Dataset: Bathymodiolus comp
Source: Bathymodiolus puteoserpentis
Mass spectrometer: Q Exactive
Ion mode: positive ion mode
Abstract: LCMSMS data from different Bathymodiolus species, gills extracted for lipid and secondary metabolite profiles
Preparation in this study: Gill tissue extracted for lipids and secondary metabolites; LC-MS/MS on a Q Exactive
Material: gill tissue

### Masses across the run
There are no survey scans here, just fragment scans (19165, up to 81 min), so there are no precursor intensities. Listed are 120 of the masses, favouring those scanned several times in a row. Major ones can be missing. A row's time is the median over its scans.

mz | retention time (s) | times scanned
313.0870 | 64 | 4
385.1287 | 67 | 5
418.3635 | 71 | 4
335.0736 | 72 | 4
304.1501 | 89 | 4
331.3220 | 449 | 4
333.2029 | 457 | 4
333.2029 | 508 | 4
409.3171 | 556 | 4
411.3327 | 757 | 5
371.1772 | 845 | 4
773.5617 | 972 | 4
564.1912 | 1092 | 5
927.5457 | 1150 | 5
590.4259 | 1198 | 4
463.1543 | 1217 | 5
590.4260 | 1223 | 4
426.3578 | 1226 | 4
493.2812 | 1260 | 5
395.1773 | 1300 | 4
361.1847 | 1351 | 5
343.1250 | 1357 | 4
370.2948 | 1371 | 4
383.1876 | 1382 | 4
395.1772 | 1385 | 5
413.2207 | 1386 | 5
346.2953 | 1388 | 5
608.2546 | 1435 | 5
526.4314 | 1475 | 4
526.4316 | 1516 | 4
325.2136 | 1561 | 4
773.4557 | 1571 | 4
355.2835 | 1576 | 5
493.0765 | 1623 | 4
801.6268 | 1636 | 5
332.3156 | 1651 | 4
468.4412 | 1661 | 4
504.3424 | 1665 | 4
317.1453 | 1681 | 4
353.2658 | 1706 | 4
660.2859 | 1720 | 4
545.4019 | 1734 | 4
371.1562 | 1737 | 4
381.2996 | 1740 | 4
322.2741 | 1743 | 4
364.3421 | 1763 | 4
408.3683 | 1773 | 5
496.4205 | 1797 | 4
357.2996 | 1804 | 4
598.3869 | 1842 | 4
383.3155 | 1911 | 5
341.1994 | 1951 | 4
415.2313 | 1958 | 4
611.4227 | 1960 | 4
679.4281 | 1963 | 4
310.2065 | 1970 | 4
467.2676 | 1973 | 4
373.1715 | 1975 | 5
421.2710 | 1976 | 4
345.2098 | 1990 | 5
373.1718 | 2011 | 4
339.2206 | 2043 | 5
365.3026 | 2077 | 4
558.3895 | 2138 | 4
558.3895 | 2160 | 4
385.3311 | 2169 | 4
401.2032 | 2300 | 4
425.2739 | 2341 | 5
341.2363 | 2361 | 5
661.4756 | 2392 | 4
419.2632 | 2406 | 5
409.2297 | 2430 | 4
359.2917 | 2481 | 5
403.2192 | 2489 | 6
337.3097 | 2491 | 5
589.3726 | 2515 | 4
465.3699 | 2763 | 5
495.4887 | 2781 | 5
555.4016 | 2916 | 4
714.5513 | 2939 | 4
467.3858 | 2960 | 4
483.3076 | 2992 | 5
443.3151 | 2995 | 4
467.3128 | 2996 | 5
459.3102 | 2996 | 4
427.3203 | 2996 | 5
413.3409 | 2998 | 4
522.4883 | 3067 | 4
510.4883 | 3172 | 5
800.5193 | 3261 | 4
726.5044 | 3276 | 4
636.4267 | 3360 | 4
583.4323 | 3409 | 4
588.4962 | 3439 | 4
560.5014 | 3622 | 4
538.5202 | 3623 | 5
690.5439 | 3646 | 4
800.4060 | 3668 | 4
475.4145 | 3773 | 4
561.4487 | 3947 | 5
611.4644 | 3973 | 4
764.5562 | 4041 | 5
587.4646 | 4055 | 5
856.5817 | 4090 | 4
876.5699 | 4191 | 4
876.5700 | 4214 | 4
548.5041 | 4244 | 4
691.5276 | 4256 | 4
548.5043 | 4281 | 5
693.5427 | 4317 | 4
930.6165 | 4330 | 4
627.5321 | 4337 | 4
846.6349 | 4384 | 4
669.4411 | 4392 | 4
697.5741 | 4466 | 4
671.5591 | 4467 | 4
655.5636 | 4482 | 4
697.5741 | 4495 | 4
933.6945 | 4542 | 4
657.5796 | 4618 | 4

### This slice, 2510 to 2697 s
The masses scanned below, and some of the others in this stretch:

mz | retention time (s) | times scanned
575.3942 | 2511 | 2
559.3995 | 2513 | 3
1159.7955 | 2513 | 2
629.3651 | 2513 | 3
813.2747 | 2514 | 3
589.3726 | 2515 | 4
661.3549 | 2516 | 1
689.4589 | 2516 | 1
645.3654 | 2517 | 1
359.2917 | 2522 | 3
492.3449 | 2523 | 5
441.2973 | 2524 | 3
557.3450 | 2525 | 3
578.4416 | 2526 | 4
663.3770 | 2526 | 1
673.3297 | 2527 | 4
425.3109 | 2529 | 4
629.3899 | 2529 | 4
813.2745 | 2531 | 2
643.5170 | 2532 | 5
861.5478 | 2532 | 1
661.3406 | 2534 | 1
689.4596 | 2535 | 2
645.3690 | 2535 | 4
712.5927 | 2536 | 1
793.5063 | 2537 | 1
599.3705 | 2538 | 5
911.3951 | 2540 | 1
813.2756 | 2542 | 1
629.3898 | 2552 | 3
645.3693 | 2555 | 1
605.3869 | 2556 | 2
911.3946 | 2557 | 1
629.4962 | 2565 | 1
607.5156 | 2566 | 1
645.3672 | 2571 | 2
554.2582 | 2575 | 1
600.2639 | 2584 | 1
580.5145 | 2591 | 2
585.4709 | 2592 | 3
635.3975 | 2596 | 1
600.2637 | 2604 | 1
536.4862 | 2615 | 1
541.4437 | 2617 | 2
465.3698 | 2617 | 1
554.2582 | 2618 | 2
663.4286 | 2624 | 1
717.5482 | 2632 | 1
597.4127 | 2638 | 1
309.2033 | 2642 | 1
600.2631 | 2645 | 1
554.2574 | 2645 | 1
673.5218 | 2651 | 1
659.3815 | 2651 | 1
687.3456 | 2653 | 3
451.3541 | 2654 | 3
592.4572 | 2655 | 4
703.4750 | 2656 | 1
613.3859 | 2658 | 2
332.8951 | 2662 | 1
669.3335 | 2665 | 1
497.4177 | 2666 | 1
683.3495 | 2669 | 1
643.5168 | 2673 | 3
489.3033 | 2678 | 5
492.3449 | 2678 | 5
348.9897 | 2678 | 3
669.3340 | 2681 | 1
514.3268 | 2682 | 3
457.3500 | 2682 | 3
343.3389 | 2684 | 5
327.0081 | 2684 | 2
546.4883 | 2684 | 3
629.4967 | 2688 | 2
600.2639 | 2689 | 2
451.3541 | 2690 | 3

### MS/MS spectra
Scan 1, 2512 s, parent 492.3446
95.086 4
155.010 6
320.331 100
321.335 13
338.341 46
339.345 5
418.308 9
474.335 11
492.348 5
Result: Ion formula C25H51NO6P+; adduct and structure open.

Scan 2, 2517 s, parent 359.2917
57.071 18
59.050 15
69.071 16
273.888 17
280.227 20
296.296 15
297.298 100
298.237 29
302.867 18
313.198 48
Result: Ion formula C22H40NaO2+; adduct and structure open. Another ion of the same compound would help confirm this.

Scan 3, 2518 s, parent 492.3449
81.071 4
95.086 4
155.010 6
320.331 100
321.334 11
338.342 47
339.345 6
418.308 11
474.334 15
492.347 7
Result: Probably LPE O-20:2, C25H50NO6P, as [M+H]+. (p = 0.87).
Assigned peaks:
  m/z 155.010 C3H8O5P+
  m/z 320.331 C22H42N+
  m/z 492.347 precursor

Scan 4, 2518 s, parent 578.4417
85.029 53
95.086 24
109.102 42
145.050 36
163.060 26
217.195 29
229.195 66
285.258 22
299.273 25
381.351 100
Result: C34H60NO6+; most likely C34H56O6 as [M+NH4]+. No structure assigned. (p = 0.99). Class: Steroids and steroid derivatives.
Assigned peaks:
  m/z 85.029 C4H5O2+
  m/z 95.086 C7H11+
  m/z 109.102 C8H13+
  m/z 145.050 C6H9O4+
  m/z 163.060 C6H11O5+
  m/z 217.195 C16H25+
  m/z 229.195 C17H25+
  m/z 285.258 C21H33+

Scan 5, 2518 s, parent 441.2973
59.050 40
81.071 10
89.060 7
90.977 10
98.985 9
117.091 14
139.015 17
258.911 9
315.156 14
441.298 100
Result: [M+Na]+ of C26H42O4; a weak lead is Diisononyl phthalate, CC(C)CCCCCCOC(=O)c1ccccc1C(=O)OCCCCCCC(C)C or something close to it. (p = 0.55).
Assigned peaks:
  m/z 59.050 C3H7O+
  m/z 81.071 C6H9+
  m/z 117.091 C6H13O2+
  m/z 441.298 precursor

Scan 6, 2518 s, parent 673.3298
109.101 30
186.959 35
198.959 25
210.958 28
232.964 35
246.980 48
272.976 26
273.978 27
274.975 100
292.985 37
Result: Low-mass fragments fit 109.101 C8H13+.

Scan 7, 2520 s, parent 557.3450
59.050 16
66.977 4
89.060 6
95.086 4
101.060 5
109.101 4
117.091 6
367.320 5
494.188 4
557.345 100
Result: Tentative composition C31H50NaO7+. (p = 0.59).
Assigned peaks:
  m/z 59.050 C3H7O+
  m/z 95.086 C7H11+
  m/z 101.060 C5H9O2+
  m/z 109.101 C8H13+
  m/z 117.091 C6H13O2+
  m/z 367.320 C21H44NaO3+
  m/z 557.345 precursor

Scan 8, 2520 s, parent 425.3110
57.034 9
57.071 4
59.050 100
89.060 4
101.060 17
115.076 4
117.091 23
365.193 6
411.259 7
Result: [M+H]+ of C21H44O8: PPG (7), CC(O)COC(C)COC(C)COC(C)COC(C)COC(C)COC(C)CO, or an isomer much like it. (p = 0.93). Class: Organooxygen compounds.
Assigned peaks:
  m/z 57.034 C3H5O+
  m/z 59.050 C3H7O+
  m/z 101.060 C5H9O2+
  m/z 117.091 C6H13O2+
Structure candidates for C21H44O8 [M+H]+, most likely first:
  PPG (7), CC(O)COC(C)COC(C)COC(C)COC(C)COC(C)COC(C)CO 0.48
  something else 0.52

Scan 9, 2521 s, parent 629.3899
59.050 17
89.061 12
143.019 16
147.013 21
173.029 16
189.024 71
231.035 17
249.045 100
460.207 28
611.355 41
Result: Low-mass fragments fit 89.061 C4H9O2+.

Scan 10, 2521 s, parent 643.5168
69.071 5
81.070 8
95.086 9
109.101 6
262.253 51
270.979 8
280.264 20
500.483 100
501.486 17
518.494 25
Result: [M+H]+ of C36H71N2O5P; a weak lead is CCCCCCCCCC=CCCC=CC(O)C(COP(=O)(O)CCN)NC(=O)CCCCCCCCCCCCCCC or something close to it. (p = 0.52). Class: Sphingolipids.
Assigned peaks:
  m/z 69.071 C5H9+
  m/z 81.070 C6H9+
  m/z 95.086 C7H11+
  m/z 109.101 C8H13+
  m/z 280.264 C18H34NO+
  m/z 500.483 C34H62NO+
  m/z 518.494 C34H64NO2+
Structure candidates for C36H71N2O5P [M+H]+, most likely first:
  CCCCCCCCCC=CCCC=CC(O)C(COP(=O)(O)CCN)NC(=O)CCCCCCCCCCCCCCC 0.38
  something else 0.62

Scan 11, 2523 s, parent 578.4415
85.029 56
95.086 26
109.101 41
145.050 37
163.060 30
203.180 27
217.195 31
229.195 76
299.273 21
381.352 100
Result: C34H60NO6+; most likely C34H56O6 as [M+NH4]+. No structure assigned. (p = 0.99). Class: Steroids and steroid derivatives.
Assigned peaks:
  m/z 85.029 C4H5O2+
  m/z 95.086 C7H11+
  m/z 109.101 C8H13+
  m/z 145.050 C6H9O4+
  m/z 163.060 C6H11O5+
  m/z 203.180 C15H23+
  m/z 217.195 C16H25+
  m/z 229.195 C17H25+
  m/z 381.352 C28H45+

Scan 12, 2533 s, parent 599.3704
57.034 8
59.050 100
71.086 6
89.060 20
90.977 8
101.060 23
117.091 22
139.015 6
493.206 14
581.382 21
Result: C34H56KO6+; most likely C34H56O6 as [M+K]+. No structure assigned. (p = 0.91). Class: Steroids and steroid derivatives. Another ion of the same compound would help confirm this.
Assigned peaks:
  m/z 57.034 C3H5O+
  m/z 59.050 C3H7O+
  m/z 71.086 C5H11+
  m/z 101.060 C5H9O2+
  m/z 117.091 C6H13O2+
  m/z 139.015 C5H8KO2+

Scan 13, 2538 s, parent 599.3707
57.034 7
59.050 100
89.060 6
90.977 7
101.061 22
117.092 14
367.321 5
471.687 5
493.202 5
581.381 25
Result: C34H56KO6+; most likely C34H56O6 as [M+K]+. No structure assigned. (p = 0.92). Class: Steroids and steroid derivatives. Another ion of the same compound would help confirm this.
Assigned peaks:
  m/z 57.034 C3H5O+
  m/z 59.050 C3H7O+
  m/z 101.061 C5H9O2+
  m/z 117.092 C6H13O2+
  m/z 367.321 C23H43O3+

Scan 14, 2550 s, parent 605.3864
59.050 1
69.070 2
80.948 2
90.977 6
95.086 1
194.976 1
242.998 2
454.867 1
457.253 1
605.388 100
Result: Low-mass fragments fit 95.086 C7H11+, 69.070 C5H9+, 59.050 C3H7O+.

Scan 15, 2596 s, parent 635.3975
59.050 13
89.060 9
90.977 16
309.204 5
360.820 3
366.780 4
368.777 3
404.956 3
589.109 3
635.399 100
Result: Low-mass fragments fit 89.060 C4H9O2+, 59.050 C3H7O+. Possible markers: 89.060 (polyethylene glycol unit).

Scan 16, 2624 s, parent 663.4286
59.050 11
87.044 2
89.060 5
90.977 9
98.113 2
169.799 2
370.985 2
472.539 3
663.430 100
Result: Low-mass fragments fit 89.060 C4H9O2+, 87.044 C4H7O2+, 59.050 C3H7O+. Possible markers: 89.060 (polyethylene glycol unit).

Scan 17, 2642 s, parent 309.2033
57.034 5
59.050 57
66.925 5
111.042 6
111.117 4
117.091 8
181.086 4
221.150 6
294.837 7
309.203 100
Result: [M+Na]+ of C16H30O4; a weak lead is 2,2,4-Trimethyl-1,3-pentadienol diisobutyrate, CC(C)C(=O)OCC(C)(C)C(OC(=O)C(C)C)C(C)C or something close to it. (p = 0.60).
Assigned peaks:
  m/z 57.034 C3H5O+
  m/z 59.050 C3H7O+
  m/z 111.042 C4H8NaO2+
  m/z 111.117 C8H15+
  m/z 117.091 C6H13O2+
  m/z 309.203 precursor
Structure candidates for C16H30O4 [M+Na]+, most likely first:
  2,2,4-Trimethyl-1,3-pentadienol diisobutyrate, CC(C)C(=O)OCC(C)(C)C(OC(=O)C(C)C)C(C)C 0.30
  something else 0.70

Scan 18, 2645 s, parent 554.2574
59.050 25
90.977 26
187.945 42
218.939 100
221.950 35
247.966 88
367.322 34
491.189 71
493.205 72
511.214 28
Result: Low-mass fragments fit 59.050 C3H7O+.

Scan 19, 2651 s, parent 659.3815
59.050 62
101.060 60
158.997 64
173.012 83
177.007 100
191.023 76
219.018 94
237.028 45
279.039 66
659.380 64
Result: Low-mass fragments fit 101.060 C5H9O2+.

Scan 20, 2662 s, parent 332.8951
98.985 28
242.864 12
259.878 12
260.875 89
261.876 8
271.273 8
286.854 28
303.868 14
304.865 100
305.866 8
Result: Reads as inorganic or metal-containing ion. (p = 0.80)

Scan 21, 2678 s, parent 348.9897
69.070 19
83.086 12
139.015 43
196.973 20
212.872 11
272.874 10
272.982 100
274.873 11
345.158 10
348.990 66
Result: Ion formula C9H18Cl3NaO4P+; adduct and structure open.

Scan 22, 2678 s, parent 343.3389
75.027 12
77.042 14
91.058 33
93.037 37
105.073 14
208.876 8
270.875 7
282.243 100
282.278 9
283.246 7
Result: Unknown.

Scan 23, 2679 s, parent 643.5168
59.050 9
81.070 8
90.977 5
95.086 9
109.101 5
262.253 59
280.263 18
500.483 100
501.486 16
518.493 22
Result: [M+H]+ of C36H71N2O5P; a weak lead is CCCCCCCCCC=CCCC=CC(O)C(COP(=O)(O)CCN)NC(=O)CCCCCCCCCCCCCCC or something close to it. (p = 0.52). Class: Sphingolipids.
Assigned peaks:
  m/z 59.050 C3H7O+
  m/z 81.070 C6H9+
  m/z 95.086 C7H11+
  m/z 109.101 C8H13+
  m/z 262.253 C18H32N+
  m/z 500.483 C34H62NO+
  m/z 518.493 C34H64NO2+
Structure candidates for C36H71N2O5P [M+H]+, most likely first:
  CCCCCCCCCC=CCCC=CC(O)C(COP(=O)(O)CCN)NC(=O)CCCCCCCCCCCCCCC 0.38
  something else 0.62

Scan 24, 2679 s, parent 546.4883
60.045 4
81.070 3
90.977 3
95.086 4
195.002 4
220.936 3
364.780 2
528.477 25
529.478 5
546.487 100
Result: C35H64NO3+; most likely C35H63NO3 as [M+H]+. No structure assigned. (p = 0.80).
Assigned peaks:
  m/z 60.045 C2H6NO+
  m/z 81.070 C6H9+
  m/z 95.086 C7H11+
  m/z 528.477 C35H62NO2+
  m/z 546.487 precursor

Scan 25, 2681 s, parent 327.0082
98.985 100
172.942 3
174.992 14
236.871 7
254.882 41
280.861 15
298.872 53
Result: Tentative composition C9H19Cl3O4P+. (p = 0.66). Class: Organic phosphoric acids and derivatives.
Structure candidates for C9H18Cl3O4P [M+H]+, most likely first:
  Tris(1-chloro-2-propyl)phosphate, CC(CCl)OP(=O)(OC(C)CCl)OC(C)CCl 0.22
  something else 0.78

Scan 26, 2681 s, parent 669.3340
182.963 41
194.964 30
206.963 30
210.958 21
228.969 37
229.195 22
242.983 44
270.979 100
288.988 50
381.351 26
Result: Unassigned.

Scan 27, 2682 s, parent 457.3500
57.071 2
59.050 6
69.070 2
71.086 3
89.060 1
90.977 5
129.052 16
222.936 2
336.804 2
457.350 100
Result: Low-mass fragments fit 89.060 C4H9O2+, 71.086 C5H11+, 69.070 C5H9+.

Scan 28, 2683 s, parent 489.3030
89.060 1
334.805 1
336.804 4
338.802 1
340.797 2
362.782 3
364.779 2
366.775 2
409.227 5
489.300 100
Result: Low-mass fragments fit 89.060 C4H9O2+. Possible markers: 89.060 (polyethylene glycol unit).

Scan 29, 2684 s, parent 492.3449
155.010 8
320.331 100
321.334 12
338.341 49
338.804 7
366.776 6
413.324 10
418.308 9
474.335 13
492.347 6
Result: Ion formula C25H51NO6P+; adduct and structure open.

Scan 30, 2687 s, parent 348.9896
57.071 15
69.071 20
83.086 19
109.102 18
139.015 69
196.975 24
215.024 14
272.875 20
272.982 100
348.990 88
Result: Ion formula C9H18Cl3NaO4P+; adduct and structure open.

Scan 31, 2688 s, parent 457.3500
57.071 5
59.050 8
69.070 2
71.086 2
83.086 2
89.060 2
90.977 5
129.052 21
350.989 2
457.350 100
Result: Formula candidates: C24H50NaO6+, score 0.18. Low-mass fragments fit 89.060 C4H9O2+, 83.086 C6H11+, 71.086 C5H11+, 69.070 C5H9+, 59.050 C3H7O+.

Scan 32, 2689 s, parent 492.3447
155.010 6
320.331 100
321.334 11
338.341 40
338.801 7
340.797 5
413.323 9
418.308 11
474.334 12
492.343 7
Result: Ion formula C25H51NO6P+; adduct and structure open.

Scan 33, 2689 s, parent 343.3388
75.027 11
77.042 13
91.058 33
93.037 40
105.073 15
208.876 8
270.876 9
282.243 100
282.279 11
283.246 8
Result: Not annotated.

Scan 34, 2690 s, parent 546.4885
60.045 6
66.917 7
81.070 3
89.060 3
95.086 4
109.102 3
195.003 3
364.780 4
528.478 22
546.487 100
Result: C35H64NO3+; most likely C35H63NO3 as [M+H]+. No structure assigned. (p = 0.71).
Assigned peaks:
  m/z 60.045 C2H6NO+
  m/z 81.070 C6H9+
  m/z 95.086 C7H11+
  m/z 109.102 C8H13+
  m/z 528.478 C35H62NO2+
  m/z 546.487 precursor

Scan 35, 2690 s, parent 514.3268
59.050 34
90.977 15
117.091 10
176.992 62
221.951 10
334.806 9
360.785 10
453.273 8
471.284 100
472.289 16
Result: Ion formula C25H50NNaO6P+; adduct and structure open.

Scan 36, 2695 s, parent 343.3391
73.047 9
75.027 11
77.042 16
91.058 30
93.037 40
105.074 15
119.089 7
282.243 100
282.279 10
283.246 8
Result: No confident match or formula.

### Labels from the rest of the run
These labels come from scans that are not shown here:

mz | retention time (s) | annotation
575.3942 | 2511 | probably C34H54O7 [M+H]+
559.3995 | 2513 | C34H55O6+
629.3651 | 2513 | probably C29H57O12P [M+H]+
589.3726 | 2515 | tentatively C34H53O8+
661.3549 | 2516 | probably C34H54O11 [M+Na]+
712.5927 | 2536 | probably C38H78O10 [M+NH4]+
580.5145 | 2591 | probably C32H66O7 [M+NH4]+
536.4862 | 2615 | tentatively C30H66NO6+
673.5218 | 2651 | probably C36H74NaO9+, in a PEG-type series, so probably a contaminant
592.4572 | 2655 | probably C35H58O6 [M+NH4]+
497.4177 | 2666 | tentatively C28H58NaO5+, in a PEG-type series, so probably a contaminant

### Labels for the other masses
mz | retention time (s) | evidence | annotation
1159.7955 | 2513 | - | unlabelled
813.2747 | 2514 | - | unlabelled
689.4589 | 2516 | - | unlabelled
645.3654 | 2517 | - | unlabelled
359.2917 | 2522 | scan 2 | probably C22H40NaO2+
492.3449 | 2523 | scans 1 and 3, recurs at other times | likely LPE O-20:2, C25H50NO6P [M+H]+ (perhaps background, or a peak's tail)
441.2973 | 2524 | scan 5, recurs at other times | tentatively Diisononyl phthalate or an isomer, C26H42O4 [M+Na]+, usually a lab contaminant (perhaps background, or a peak's tail)
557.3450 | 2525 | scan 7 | tentatively C31H50NaO7+
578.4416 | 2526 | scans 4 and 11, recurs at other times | probably C34H56O6 [M+NH4]+ (perhaps background, or a peak's tail)
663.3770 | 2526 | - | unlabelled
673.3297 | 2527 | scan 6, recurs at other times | unlabelled (perhaps background, or a peak's tail)
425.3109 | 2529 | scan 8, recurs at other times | PPG (7) or an isomer, C21H44O8 [M+H]+, usually a lab contaminant (perhaps background, or a peak's tail)
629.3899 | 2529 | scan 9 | unlabelled
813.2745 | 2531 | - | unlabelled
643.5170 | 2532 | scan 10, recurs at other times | tentatively CCCCCCCCCC=CCCC=CC(O)C(COP(=O)(O)CCN)NC(=O)CCCCCCCCCCCCCCC or an isomer, C36H71N2O5P [M+H]+ (perhaps background, or a peak's tail)
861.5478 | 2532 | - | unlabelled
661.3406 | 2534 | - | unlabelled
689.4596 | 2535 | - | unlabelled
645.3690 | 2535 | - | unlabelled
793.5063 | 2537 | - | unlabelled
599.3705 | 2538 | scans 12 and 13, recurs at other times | probably C34H56O6 [M+K]+ (perhaps background, or a peak's tail)
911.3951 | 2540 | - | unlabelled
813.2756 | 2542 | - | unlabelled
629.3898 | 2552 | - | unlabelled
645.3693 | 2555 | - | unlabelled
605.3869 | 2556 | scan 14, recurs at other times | unlabelled (perhaps background, or a peak's tail)
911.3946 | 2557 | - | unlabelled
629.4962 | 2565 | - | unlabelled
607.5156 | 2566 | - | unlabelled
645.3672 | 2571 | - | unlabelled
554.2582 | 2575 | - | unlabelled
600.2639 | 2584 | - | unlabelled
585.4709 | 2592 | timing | probably [M+Na]+ of the molecule that gives 580.5145 (C32H66O7)
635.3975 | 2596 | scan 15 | unlabelled
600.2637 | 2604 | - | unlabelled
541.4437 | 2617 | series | likely a PEG-type polymer or detergent, in a series 44.026 Da apart in neutral mass
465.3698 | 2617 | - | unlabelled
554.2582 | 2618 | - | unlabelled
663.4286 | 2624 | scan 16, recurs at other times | unlabelled (perhaps background, or a peak's tail)
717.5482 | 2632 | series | likely a PEG-type polymer or detergent, in a series 44.026 Da apart in neutral mass
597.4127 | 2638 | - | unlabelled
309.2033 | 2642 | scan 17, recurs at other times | tentatively 2,2,4-Trimethyl-1,3-pentadienol diisobutyrate or an isomer, C16H30O4 [M+Na]+, usually a lab contaminant (perhaps background, or a peak's tail)
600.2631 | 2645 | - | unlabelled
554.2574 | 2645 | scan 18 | unlabelled
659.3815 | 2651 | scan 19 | unlabelled
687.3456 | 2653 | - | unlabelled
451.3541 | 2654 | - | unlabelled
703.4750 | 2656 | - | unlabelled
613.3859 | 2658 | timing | probably [M+K]+ of the molecule that gives 592.4572 (C35H58O6)
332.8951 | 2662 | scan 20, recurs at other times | probably an inorganic or metal-containing ion (perhaps background, or a peak's tail)
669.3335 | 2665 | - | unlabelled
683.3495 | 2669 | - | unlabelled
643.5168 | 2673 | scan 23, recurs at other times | tentatively CCCCCCCCCC=CCCC=CC(O)C(COP(=O)(O)CCN)NC(=O)CCCCCCCCCCCCCCC or an isomer, C36H71N2O5P [M+H]+ (perhaps background, or a peak's tail)
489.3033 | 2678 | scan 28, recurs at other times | unlabelled (perhaps background, or a peak's tail)
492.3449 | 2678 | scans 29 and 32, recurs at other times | probably C25H51NO6P+ (perhaps background, or a peak's tail)
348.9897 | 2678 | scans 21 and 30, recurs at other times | probably C9H18Cl3NaO4P+ (perhaps background, or a peak's tail)
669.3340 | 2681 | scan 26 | unlabelled
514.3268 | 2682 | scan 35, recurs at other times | probably C25H50NNaO6P+ (perhaps background, or a peak's tail)
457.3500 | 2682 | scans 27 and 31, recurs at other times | unlabelled (perhaps background, or a peak's tail)
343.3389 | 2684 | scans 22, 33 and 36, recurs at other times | unlabelled (perhaps background, or a peak's tail)
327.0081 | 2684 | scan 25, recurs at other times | tentatively C9H19Cl3O4P+ (perhaps background, or a peak's tail)
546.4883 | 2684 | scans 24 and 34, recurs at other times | probably C35H63NO3 [M+H]+ (perhaps background, or a peak's tail)
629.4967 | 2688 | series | likely a PEG-type polymer or detergent, in a series 44.026 Da apart in neutral mass
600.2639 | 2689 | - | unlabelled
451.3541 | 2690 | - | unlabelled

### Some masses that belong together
- At 2591 s, 2 masses probably come from one molecule, C32H66O7: 580.5145 [M+NH4]+ and 585.4709 [M+Na]+.
- At 2655 s, 2 masses probably come from one molecule, C35H58O6: 592.4572 [M+NH4]+ and 613.3859 [M+K]+.